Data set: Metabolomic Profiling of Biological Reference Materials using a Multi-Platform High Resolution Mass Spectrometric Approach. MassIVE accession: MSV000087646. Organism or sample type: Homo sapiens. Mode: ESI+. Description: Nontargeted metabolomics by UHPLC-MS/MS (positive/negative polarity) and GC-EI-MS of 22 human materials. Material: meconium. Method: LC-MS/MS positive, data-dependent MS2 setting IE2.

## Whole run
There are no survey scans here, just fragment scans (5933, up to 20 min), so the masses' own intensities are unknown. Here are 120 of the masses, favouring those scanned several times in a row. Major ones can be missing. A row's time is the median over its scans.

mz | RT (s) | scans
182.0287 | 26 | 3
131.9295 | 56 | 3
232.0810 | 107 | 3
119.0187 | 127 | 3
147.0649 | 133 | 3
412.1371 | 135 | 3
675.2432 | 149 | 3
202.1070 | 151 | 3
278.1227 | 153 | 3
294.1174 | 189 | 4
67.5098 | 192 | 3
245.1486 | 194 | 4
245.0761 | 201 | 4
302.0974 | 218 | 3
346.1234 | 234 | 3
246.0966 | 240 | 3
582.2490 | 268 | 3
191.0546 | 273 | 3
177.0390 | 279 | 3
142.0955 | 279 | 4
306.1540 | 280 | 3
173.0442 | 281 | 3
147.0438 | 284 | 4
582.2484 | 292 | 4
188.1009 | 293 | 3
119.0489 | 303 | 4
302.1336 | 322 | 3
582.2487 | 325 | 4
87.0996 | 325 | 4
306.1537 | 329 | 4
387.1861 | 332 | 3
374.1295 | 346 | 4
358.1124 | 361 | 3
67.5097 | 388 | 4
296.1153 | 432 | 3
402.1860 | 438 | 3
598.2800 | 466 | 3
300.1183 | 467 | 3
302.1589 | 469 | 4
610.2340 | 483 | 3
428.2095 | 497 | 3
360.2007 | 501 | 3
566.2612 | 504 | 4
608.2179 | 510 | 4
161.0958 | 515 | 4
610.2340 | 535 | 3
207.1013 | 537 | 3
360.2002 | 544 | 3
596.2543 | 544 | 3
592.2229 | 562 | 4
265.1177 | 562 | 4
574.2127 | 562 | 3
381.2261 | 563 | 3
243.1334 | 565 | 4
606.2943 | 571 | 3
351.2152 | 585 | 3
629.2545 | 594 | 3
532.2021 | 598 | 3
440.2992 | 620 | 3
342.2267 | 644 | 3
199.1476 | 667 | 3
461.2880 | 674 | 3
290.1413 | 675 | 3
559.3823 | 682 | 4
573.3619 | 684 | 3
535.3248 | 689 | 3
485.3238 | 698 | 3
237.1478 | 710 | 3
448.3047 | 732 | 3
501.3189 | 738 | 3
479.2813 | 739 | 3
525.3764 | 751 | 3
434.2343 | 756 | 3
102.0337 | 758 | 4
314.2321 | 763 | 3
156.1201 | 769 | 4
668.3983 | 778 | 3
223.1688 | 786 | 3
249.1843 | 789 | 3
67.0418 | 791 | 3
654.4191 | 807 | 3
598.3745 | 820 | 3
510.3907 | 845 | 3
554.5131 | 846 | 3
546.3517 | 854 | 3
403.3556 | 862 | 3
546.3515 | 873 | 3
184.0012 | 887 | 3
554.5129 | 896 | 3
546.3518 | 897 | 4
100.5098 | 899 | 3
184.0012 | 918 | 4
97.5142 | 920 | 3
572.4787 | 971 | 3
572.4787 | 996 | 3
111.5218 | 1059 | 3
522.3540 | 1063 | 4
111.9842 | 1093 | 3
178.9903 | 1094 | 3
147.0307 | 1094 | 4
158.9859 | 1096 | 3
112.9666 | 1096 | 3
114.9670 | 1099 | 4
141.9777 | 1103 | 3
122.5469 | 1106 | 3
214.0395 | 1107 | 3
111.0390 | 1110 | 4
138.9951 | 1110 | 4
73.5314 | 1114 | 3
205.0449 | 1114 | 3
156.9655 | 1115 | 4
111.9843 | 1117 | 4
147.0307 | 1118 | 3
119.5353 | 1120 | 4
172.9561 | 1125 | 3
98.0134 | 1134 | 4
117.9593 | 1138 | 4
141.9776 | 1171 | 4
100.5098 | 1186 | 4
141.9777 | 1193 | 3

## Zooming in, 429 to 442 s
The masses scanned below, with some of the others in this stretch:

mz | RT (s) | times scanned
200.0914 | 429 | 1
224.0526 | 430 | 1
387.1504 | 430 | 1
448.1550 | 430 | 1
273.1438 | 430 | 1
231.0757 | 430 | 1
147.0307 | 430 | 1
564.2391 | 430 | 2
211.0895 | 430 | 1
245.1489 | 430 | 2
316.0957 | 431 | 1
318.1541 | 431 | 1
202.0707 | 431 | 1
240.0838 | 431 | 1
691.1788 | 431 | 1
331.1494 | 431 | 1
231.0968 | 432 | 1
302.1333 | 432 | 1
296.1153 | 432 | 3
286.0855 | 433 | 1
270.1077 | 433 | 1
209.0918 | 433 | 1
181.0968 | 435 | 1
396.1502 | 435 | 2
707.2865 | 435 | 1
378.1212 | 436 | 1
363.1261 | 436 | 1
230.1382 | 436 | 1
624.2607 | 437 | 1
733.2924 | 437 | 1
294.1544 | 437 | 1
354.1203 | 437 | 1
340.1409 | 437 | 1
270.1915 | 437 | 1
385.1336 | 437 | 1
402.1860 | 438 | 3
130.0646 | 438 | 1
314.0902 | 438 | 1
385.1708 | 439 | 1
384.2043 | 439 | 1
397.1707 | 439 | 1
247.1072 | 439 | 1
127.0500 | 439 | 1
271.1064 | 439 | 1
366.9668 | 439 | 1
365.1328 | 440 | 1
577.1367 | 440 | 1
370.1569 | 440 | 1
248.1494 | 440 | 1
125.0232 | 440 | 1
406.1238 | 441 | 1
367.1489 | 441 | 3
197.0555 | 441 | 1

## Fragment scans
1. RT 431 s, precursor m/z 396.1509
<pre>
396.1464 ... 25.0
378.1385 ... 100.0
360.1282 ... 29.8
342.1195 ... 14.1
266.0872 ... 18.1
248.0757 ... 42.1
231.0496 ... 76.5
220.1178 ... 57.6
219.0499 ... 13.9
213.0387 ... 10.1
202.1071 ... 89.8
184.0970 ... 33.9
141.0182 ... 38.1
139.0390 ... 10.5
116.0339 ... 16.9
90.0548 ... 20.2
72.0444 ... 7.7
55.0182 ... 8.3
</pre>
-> Ion C15H26NO11+, likely [M+H]+ of C15H25NO11; structure open. Confidence 0.98. Class: Organooxygen compounds.
Assigned peaks:
  55.0182 = C3H3O+
  72.0444 = C3H6NO+
  90.0548 = C3H8NO2+
  116.0339 = C4H6NO3+
  139.0390 = C7H7O3+
  141.0182 = C6H5O4+
  184.0970 = C9H14NO3+
  202.1071 = C9H16NO4+
  213.0387 = C9H9O6+
  219.0499 = C8H11O7+
  220.1178 = C9H18NO5+
  231.0496 = C9H11O7+
  248.0757 = C9H14NO7+
  266.0872 = C9H16NO8+
  360.1282 = C15H22NO9+ loss of 2 H2O
  378.1385 = C15H24NO10+ loss of H2O
  396.1464 = precursor

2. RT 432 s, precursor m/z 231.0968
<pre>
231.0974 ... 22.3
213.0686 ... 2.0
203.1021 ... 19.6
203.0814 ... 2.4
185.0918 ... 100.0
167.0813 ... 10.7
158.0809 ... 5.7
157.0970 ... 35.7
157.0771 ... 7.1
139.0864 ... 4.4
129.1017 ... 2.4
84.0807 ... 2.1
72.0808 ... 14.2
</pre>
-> Ion C9H15N2O5+, likely [M+H]+ of C9H14N2O5; structure open. Confidence 0.71.
Assigned peaks:
  72.0808 = C4H10N+
  139.0864 = C7H11N2O+ loss of C2H4O4
  157.0970 = C7H13N2O2+ loss of C2H2O3
  158.0809 = C7H12NO3+ loss of C2H3NO2
  167.0813 = C8H11N2O2+ loss of CH2O2 + H2O
  185.0918 = C8H13N2O3+ loss of CH2O2
  203.1021 = C8H15N2O4+ loss of CO
  231.0974 = precursor

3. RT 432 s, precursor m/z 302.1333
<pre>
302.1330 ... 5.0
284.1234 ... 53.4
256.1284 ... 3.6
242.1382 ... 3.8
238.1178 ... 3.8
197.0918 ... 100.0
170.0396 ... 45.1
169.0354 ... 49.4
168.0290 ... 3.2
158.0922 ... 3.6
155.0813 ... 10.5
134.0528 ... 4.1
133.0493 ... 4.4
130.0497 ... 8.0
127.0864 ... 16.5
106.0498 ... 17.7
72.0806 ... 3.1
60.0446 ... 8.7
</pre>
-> Best ion formula, uncertain: C12H20N3O6+. Confidence 0.61.
Assigned peaks:
  60.0446 = C2H6NO+
  106.0498 = C3H8NO3+
  127.0864 = C6H11N2O+
  130.0497 = C5H8NO3+
  133.0493 = C5H9O4+
  155.0813 = C7H11N2O2+
  197.0918 = C9H13N2O3+
  284.1234 = C12H18N3O5+ loss of H2O
  302.1330 = precursor

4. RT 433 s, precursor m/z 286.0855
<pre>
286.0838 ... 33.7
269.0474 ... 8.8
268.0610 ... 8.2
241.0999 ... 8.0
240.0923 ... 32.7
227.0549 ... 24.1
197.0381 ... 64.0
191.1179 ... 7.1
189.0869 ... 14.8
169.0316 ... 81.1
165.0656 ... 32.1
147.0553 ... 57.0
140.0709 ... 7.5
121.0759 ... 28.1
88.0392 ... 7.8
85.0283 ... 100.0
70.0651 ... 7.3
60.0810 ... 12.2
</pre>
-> Fragments with one fitting formula: 140.0709 C7H10NO2+, 121.0759 C7H9N2+, 88.0392 C3H6NO2+, 85.0283 C4H5O2+, 70.0651 C4H8N+, 60.0810 C3H10N+. Commonly read as 85.0283 (the acylcarnitine marker), though other structures fit. Tentative formulas, best first: C11H16N3O4S+ 0.20.

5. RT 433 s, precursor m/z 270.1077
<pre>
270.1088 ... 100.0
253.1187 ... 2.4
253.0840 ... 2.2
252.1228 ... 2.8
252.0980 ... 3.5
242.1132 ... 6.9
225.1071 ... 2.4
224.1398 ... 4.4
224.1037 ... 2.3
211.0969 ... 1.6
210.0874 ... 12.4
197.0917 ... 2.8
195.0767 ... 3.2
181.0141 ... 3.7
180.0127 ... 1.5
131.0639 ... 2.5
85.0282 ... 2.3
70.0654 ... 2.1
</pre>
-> Best ion formula, uncertain: C11H16N3O5+. Confidence 0.66.
Assigned peaks:
  70.0654 = C4H8N+
  85.0282 = C4H5O2+
  195.0767 = C9H11N2O3+ loss of C2H5NO2
  197.0917 = C9H13N2O3+ loss of C2H3NO2
  210.0874 = C9H12N3O3+ loss of C2H4O2
  242.1132 = C10H16N3O4+ loss of CO
  252.0980 = C11H14N3O4+ loss of H2O
  270.1088 = precursor

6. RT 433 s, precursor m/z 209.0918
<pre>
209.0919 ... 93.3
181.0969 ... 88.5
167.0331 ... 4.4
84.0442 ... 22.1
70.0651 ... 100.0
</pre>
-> Composition C10H13N2O3+; not identified further. Confidence 1.00.
Possible structures (probability):
  1,7-diazatricyclo[7.3.0.03,7]dodecane-2,6,8-trione, O=C1C2CCC(=O)N2C(=O)C2CCCN12 as [M+H]+, p=0.21
  Cyclo(Pro-Glu), O=C(O)CCC1NC(=O)C2CCCN2C1=O as [M+H-H2O]+, p=0.10
  PyroGlu-Pro, O=C1CCC(C(=O)N2CCCC2C(=O)O)N1 as [M+H-H2O]+, p=0.06
  something else, p=0.63
Assigned peaks:
  70.0651 = C4H8N+
  84.0442 = C4H6NO+
  181.0969 = C9H13N2O2+ loss of CO
  209.0919 = precursor

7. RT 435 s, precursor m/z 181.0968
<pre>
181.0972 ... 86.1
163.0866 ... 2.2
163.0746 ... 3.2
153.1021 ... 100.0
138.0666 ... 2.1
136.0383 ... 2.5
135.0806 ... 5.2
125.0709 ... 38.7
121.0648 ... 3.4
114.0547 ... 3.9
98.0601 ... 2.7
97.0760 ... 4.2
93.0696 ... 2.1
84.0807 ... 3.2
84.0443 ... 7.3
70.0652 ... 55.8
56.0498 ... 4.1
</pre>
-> Composition C9H13N2O2+; not identified further. Confidence 1.00.
Assigned peaks:
  56.0498 = C3H6N+
  70.0652 = C4H8N+
  84.0443 = C4H6NO+ loss of C5H7NO
  97.0760 = C5H9N2+ loss of C4H4O2
  125.0709 = C6H9N2O+ loss of C3H4O
  153.1021 = C8H13N2O+ loss of CO
  181.0972 = precursor

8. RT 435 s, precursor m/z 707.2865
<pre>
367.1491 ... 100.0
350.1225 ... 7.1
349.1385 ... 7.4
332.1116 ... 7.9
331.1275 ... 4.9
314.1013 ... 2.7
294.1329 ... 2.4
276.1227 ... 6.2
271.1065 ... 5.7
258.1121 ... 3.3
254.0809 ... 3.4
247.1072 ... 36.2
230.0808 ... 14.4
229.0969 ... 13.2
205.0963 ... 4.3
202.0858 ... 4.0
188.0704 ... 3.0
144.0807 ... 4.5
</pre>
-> Tentative formulas, best first: C30H47N2O17+ 0.25.

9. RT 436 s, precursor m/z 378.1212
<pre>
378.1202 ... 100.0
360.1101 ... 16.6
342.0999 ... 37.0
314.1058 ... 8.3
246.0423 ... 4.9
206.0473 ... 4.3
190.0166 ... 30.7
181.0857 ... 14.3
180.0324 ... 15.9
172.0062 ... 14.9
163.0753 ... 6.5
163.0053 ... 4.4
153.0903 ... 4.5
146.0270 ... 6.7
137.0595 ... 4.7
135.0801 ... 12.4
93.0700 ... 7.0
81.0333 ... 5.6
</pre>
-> Formula only (level 4): ion C15H24NO8S+; adduct uncertain.
Assigned peaks:
  81.0333 = C5H5O+
  93.0700 = C7H9+
  135.0801 = C9H11O+
  137.0595 = C8H9O2+
  146.0270 = C5H8NO2S+
  153.0903 = C9H13O2+
  163.0053 = C5H7O4S+
  163.0753 = C10H11O2+
  172.0062 = C6H6NO3S+
  180.0324 = C5H10NO4S+
  181.0857 = C10H13O3+
  190.0166 = C6H8NO4S+
  206.0473 = C7H12NO4S+
  246.0423 = C9H12NO5S+
  314.1058 = C14H20NO5S+ loss of CH2O2 + H2O
  342.0999 = C15H20NO6S+ loss of 2 H2O
  360.1101 = C15H22NO7S+ loss of H2O
  378.1202 = precursor

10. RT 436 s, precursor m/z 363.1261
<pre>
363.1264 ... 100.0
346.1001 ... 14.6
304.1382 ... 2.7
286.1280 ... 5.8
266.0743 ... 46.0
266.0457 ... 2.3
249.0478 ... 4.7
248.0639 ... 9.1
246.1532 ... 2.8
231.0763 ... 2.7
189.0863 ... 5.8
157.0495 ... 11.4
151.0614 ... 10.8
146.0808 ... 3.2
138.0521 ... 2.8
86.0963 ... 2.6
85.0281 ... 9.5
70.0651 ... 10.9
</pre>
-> Neutral losses: NH3 to 346.1001. Fragments with one fitting formula: 157.0495 C7H9O4+, 151.0614 C6H7N4O+, 146.0808 C6H12NO3+, 86.0963 C5H12N+, 85.0281 C4H5O2+, 70.0651 C4H8N+. Commonly read as 70.0651 (proline immonium), though other structures fit. Tentative formulas, best first: C14H20N4NaO6+ 0.09.

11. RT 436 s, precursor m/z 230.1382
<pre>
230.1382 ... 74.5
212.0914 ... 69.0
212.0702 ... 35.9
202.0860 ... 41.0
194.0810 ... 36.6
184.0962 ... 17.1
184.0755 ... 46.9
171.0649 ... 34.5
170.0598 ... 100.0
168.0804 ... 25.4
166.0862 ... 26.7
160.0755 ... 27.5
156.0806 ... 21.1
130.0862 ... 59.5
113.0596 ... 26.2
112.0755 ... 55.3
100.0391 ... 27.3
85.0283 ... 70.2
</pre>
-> [M+H]+ of CAR 4:1, C11H19NO4 (rule-based lipid annotation).
Assigned peaks:
  85.0283 = C4H5O2+
  100.0391 = C4H6NO2+
  112.0755 = C6H10NO+
  113.0596 = C6H9O2+
  130.0862 = C6H12NO2+
  160.0755 = C10H10NO+
  166.0862 = C9H12NO2+
  184.0962 = C9H14NO3+ loss of C2H6O
  230.1382 = precursor

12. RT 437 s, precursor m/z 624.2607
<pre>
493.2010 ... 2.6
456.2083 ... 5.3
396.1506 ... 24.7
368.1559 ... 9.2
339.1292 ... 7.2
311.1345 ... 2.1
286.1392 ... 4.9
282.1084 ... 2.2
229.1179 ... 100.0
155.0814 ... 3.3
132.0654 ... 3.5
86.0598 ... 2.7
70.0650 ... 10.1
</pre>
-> Fragments with one fitting formula: 70.0650 C4H8N+. Tentative formulas, best first: C25H42N3O15+ 0.10.

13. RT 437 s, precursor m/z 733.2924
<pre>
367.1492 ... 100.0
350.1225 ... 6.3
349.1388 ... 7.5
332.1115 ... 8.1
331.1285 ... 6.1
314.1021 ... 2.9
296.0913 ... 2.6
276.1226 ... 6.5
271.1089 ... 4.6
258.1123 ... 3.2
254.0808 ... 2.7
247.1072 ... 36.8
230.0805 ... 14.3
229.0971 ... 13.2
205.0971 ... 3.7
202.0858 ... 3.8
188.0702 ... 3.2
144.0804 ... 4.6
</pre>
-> [2M+H]+ of C17H22N2O7; a weak lead is 1-beta-D-Glucopyranosyl-L-tryptophan, NC(Cc1cn(C2OC(CO)C(O)C(O)C2O)c2ccccc12)C(=O)O or something close to it. This ion alone may not settle the call. Confidence 0.53.
Assigned peaks:
  144.0804 = C10H10N+
  229.0971 = C13H13N2O2+
  230.0805 = C13H12NO3+
  247.1072 = C13H15N2O3+
  276.1226 = C15H18NO4+
  331.1285 = C17H19N2O5+
  332.1115 = C17H18NO6+
  349.1388 = C17H21N2O6+
  350.1225 = C17H20NO7+
  367.1492 = C17H23N2O7+

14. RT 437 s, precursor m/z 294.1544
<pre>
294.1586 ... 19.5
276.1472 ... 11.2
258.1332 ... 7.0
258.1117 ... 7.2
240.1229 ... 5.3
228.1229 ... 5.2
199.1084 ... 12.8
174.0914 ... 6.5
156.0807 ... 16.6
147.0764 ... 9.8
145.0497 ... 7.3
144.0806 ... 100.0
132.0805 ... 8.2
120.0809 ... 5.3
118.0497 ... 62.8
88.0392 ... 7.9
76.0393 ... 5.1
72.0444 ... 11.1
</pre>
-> Ion C12H24NO7+, likely [M+H]+ of C12H23NO7; structure open. A better scan would help confirm this. Confidence 0.82.
Possible structures for C12H23NO7 [M+H]+ (probability):
  CC(C)CC(N)C(=O)OCC(O)C(O)C(O)C(O)C=O, p=0.44
  CC(C)CC(N)C(=O)OCC1OC(O)C(O)C(O)C1O, p=0.04
  CC(C)CC(N)C(=O)OC1C(O)OC(CO)C(O)C1O, p=0.03
  CCC(C)C(N)C(=O)OCC(O)C(O)C(O)C(O)C=O, p=0.03
  CC(C)CC(N)C(=O)OC(C=O)C(O)C(O)C(O)CO, p=0.03
  something else, p=0.43
Assigned peaks:
  72.0444 = C3H6NO+
  76.0393 = C2H6NO2+
  88.0392 = C3H6NO2+
  118.0497 = C4H8NO3+
  120.0809 = C8H10N+
  132.0805 = C9H10N+
  144.0806 = C10H10N+
  145.0497 = C6H9O4+
  156.0807 = C11H10N+
  174.0914 = C11H12NO+
  228.1229 = C11H18NO4+
  240.1229 = C12H18NO4+ loss of 3 H2O
  258.1332 = C12H20NO5+ loss of 2 H2O

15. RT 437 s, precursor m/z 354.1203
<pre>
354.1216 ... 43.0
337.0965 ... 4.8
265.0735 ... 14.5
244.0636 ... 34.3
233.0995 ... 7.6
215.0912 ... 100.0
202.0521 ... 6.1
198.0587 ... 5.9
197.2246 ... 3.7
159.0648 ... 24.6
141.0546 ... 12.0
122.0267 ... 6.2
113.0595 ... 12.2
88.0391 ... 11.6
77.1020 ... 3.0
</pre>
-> Fragments with one fitting formula: 141.0546 C7H9O3+, 113.0595 C6H9O2+, 88.0391 C3H6NO2+. Tentative formulas, best first: C13H24NO8S+ 0.29.

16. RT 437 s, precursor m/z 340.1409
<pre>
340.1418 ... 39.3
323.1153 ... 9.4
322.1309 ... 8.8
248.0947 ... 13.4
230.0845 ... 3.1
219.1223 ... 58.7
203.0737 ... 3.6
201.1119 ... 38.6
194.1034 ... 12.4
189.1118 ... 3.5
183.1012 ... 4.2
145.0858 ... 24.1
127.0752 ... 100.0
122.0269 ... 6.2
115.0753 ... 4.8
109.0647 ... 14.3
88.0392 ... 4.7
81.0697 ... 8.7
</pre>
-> Fragments with one fitting formula: 145.0858 C7H13O3+, 127.0752 C7H11O2+, 109.0647 C7H9O+, 81.0697 C6H9+. Tentative formulas, best first: C13H26NO7S+ 0.28.

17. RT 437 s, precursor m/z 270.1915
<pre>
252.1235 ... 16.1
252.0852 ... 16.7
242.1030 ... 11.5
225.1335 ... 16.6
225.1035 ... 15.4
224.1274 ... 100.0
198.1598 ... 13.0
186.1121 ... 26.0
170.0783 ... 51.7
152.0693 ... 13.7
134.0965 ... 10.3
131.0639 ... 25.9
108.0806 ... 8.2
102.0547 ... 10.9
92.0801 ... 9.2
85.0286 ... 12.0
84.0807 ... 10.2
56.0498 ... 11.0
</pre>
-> Best ion formula, uncertain: C12H24N5O2+. A better scan would help confirm this. Confidence 0.68.
Assigned peaks:
  56.0498 = C3H6N+
  84.0807 = C5H10N+
  85.0286 = C4H5O2+
  102.0547 = C4H8NO2+
  108.0806 = C7H10N+
  134.0965 = C9H12N+
  152.0693 = C6H8N4O+•
  198.1598 = C10H20N3O+ loss of C2H4N2O
  224.1274 = C10H16N4O2+•

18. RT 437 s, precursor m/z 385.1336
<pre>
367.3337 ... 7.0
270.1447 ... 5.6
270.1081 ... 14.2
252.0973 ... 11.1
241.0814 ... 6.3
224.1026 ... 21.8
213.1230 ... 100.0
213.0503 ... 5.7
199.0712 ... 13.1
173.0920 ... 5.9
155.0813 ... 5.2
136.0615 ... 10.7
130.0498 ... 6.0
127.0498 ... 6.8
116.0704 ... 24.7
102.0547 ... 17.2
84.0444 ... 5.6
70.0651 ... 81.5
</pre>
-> Fragments with one fitting formula: 173.0920 C7H13N2O3+, 155.0813 C7H11N2O2+, 136.0615 C5H6N5+, 130.0498 C5H8NO3+, 127.0498 C5H7N2O2+, 116.0704 C5H10NO2+, 102.0547 C4H8NO2+, 84.0444 C4H6NO+, 70.0651 C4H8N+. Commonly read as 70.0651 (proline immonium), though other structures fit. Tentative formulas, best first: C15H21N4O8+ 0.25.

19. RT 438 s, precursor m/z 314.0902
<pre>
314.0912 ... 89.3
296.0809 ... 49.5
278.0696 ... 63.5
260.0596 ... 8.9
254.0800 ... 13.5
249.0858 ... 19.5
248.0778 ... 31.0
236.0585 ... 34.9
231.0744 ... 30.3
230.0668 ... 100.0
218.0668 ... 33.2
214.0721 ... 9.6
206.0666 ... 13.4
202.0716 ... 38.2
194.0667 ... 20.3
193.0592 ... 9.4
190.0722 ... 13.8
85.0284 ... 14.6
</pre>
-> Neutral losses: H2O to 296.0809, 2 H2O to 278.0696. Fragments with one fitting formula: 85.0284 C4H5O2+.

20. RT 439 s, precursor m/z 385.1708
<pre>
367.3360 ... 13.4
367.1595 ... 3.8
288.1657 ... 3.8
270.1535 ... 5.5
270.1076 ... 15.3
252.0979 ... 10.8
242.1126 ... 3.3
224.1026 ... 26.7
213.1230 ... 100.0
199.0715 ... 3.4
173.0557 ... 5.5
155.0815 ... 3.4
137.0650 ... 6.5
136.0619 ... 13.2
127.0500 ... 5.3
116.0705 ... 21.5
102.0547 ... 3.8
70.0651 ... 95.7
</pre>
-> Ion C16H25N4O7+, likely [M+H]+ of C16H24N4O7; structure open. Confidence 0.96. Class: Polypeptides.
Possible structures for C16H24N4O7 [M+H]+ (probability):
  NC(CC(=O)O)C(=O)NCC(=O)N1CCCC1C(=O)N1CCCC1C(=O)O (in silico), p=0.19
  something else, p=0.81
Assigned peaks:
  70.0651 = C4H8N+
  116.0705 = C5H10NO2+
  127.0500 = C5H7N2O2+
  173.0557 = C6H9N2O4+
  213.1230 = C10H17N2O3+
  224.1026 = C10H14N3O3+
  252.0979 = C11H14N3O4+
  270.1076 = C11H16N3O5+

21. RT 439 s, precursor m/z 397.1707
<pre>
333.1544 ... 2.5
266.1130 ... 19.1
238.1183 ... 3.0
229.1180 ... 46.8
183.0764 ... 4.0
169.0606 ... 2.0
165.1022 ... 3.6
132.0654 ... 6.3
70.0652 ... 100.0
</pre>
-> Ion C17H25N4O7+, likely [M+H]+ of C17H24N4O7; structure open. Confidence 0.97.
Possible structures for C17H24N4O7 [M+H]+ (probability):
  O=C1CCC(C(=O)NCC(=O)N2CCCC2C(=O)N2CC(O)CC2C(=O)O)N1 (in silico), p=0.17
  something else, p=0.83
Assigned peaks:
  70.0652 = C4H8N+
  132.0654 = C5H10NO3+
  229.1180 = C10H17N2O4+
  266.1130 = C12H16N3O4+

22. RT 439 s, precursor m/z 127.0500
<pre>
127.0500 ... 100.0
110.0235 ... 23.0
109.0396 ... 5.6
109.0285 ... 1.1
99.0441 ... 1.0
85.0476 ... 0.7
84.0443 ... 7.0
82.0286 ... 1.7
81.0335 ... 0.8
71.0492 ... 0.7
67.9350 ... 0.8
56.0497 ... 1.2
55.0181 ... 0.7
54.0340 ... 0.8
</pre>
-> [M+H]+ of Thymine (C5H6N2O2); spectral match. Cc1cnc(O)nc1O. (Diazines).
Assigned peaks:
  54.0340 = C3H4N+ loss of C2H3NO2
  56.0497 = C3H6N+ loss of C2HNO2
  82.0286 = C4H4NO+ loss of CH3NO
  84.0443 = C4H6NO+ loss of HNCO
  109.0396 = C5H5N2O+ loss of H2O
  110.0235 = C5H4NO2+ loss of NH3
  127.0500 = precursor

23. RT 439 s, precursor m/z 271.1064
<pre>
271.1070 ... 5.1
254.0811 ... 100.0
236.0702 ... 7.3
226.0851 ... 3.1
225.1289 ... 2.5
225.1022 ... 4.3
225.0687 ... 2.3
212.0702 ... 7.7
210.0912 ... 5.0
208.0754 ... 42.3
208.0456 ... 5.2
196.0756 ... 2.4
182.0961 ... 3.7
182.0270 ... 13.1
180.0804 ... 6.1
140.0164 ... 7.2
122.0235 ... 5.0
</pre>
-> Best ion formula, uncertain: C15H15N2O3+. Confidence 0.87.
Possible structures (probability):
  Cridanimod, O=C(O)Cn1c2ccccc2c(=O)c2ccccc21 as [M+NH4]+, p=0.29
  10,11-Dihydro-10,11-dihydroxycarbamazepine, NC(=O)N1c2ccccc2C(O)C(O)c2ccccc21 as [M+H]+, p=0.07
  something else, p=0.64
Assigned peaks:
  122.0235 = C6H4NO2+
  180.0804 = C13H10N+ loss of C2H5NO3
  208.0754 = C14H10NO+ loss of CH5NO2
  210.0912 = C14H12NO+ loss of CH3NO2
  212.0702 = C13H10NO2+ loss of C2H5NO
  225.1022 = C14H13N2O+ loss of CH2O2
  236.0702 = C15H10NO2+ loss of H2O + NH3
  254.0811 = C15H12NO3+ loss of NH3
  271.1070 = precursor

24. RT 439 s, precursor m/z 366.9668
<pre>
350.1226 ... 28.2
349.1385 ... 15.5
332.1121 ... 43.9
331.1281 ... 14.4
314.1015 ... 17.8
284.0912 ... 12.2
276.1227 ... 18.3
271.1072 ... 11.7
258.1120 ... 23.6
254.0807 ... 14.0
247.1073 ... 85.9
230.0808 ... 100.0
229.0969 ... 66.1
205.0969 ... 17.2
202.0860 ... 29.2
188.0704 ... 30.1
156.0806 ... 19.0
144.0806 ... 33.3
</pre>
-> Fragments with one fitting formula: 156.0806 C11H10N+, 144.0806 C10H10N+.

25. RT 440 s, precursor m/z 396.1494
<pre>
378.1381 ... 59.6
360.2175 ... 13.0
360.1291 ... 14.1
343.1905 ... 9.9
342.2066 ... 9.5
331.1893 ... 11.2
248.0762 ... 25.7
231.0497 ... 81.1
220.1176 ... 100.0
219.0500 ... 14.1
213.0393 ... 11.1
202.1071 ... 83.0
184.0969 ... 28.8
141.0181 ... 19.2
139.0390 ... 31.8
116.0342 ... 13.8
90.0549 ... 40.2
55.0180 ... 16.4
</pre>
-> Ion C15H26NO11+, likely [M+H]+ of C15H25NO11; structure open. Confidence 0.97. Class: Organooxygen compounds.
Assigned peaks:
  55.0180 = C3H3O+
  90.0549 = C3H8NO2+
  116.0342 = C4H6NO3+
  139.0390 = C7H7O3+
  141.0181 = C6H5O4+
  184.0969 = C9H14NO3+
  202.1071 = C9H16NO4+
  213.0393 = C9H9O6+
  219.0500 = C8H11O7+
  220.1176 = C9H18NO5+
  231.0497 = C9H11O7+
  248.0762 = C9H14NO7+
  360.1291 = C15H22NO9+ loss of 2 H2O
  378.1381 = C15H24NO10+ loss of H2O

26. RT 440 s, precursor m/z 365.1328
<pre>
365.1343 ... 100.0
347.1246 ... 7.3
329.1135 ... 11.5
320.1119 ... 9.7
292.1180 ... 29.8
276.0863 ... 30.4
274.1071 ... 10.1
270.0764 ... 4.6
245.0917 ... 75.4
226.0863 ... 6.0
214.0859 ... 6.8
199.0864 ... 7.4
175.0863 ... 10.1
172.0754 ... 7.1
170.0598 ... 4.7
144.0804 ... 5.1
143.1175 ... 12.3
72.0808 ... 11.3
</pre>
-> Best ion formula, uncertain: C17H21N2O7+. Confidence 0.73.
Assigned peaks:
  72.0808 = C4H10N+
  143.1175 = C7H15N2O+
  144.0804 = C10H10N+
  170.0598 = C11H8NO+
  172.0754 = C11H10NO+
  175.0863 = C10H11N2O+
  199.0864 = C12H11N2O+
  214.0859 = C13H12NO2+
  226.0863 = C14H12NO2+
  245.0917 = C13H13N2O3+
  270.0764 = C15H12NO4+
  274.1071 = C15H16NO4+ loss of C2H5NO3
  276.0863 = C14H14NO5+ loss of C3H7NO2
  292.1180 = C15H18NO5+ loss of C2H3NO2
  320.1119 = C16H18NO6+ loss of CH3NO
  329.1135 = C17H17N2O5+ loss of 2 H2O
  347.1246 = C17H19N2O6+ loss of H2O
  365.1343 = precursor

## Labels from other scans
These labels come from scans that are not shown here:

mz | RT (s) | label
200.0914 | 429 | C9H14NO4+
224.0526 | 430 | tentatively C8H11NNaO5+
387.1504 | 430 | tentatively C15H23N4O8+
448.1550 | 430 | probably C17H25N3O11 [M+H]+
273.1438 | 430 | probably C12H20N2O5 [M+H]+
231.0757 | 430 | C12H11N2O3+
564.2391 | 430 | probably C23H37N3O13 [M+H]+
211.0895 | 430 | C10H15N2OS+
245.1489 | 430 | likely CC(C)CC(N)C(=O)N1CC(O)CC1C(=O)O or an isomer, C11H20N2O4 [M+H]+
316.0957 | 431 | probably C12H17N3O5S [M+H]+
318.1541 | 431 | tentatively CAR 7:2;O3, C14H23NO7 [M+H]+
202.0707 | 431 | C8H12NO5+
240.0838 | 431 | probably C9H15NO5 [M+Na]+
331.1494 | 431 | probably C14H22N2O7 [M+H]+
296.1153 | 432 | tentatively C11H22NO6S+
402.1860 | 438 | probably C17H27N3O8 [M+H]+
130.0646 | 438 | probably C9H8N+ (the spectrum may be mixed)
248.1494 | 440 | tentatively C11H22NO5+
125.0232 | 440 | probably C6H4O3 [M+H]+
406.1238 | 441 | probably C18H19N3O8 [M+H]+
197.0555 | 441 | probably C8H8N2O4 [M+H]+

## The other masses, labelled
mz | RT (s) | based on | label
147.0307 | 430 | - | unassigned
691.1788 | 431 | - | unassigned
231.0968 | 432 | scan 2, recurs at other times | probably C9H14N2O5 [M+H]+ (perhaps background, or a peak's tail)
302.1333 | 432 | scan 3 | tentatively C12H20N3O6+
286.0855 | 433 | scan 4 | unassigned
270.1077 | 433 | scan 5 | tentatively C11H16N3O5+
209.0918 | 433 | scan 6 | C10H13N2O3+
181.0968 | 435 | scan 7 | C9H13N2O2+
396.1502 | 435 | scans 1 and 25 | probably C15H25NO11 [M+H]+
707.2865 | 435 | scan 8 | unassigned
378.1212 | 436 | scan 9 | C15H24NO8S+
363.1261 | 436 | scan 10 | unassigned
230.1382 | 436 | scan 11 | CAR 4:1, C11H19NO4 [M+H]+
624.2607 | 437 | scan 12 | unassigned
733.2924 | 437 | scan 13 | tentatively 1-beta-D-Glucopyranosyl-L-tryptophan or an isomer, C17H22N2O7 [2M+H]+
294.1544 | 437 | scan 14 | probably C12H23NO7 [M+H]+
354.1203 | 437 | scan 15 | unassigned
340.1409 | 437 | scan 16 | unassigned
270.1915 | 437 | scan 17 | tentatively C12H24N5O2+
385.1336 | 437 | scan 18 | unassigned
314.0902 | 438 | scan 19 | unassigned
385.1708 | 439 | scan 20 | probably C16H24N4O7 [M+H]+
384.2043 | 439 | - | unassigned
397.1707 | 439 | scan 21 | probably C17H24N4O7 [M+H]+
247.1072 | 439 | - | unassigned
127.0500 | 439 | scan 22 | putatively Thymine, C5H6N2O2 [M+H]+
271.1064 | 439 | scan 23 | tentatively C15H15N2O3+
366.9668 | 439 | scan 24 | unassigned
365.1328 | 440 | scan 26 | tentatively C17H21N2O7+
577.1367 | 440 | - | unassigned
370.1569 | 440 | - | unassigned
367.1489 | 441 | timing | probably [M+H]+ of the molecule that gives 733.2924 (tentatively 1-beta-D-Glucopyranosyl-L-tryptophan or an isomer)

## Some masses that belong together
- At 437 s, 2 masses probably come from one molecule, tentatively 1-beta-D-Glucopyranosyl-L-tryptophan or an isomer (C17H22N2O7): 733.2924 [2M+H]+ and 367.1489 [M+H]+.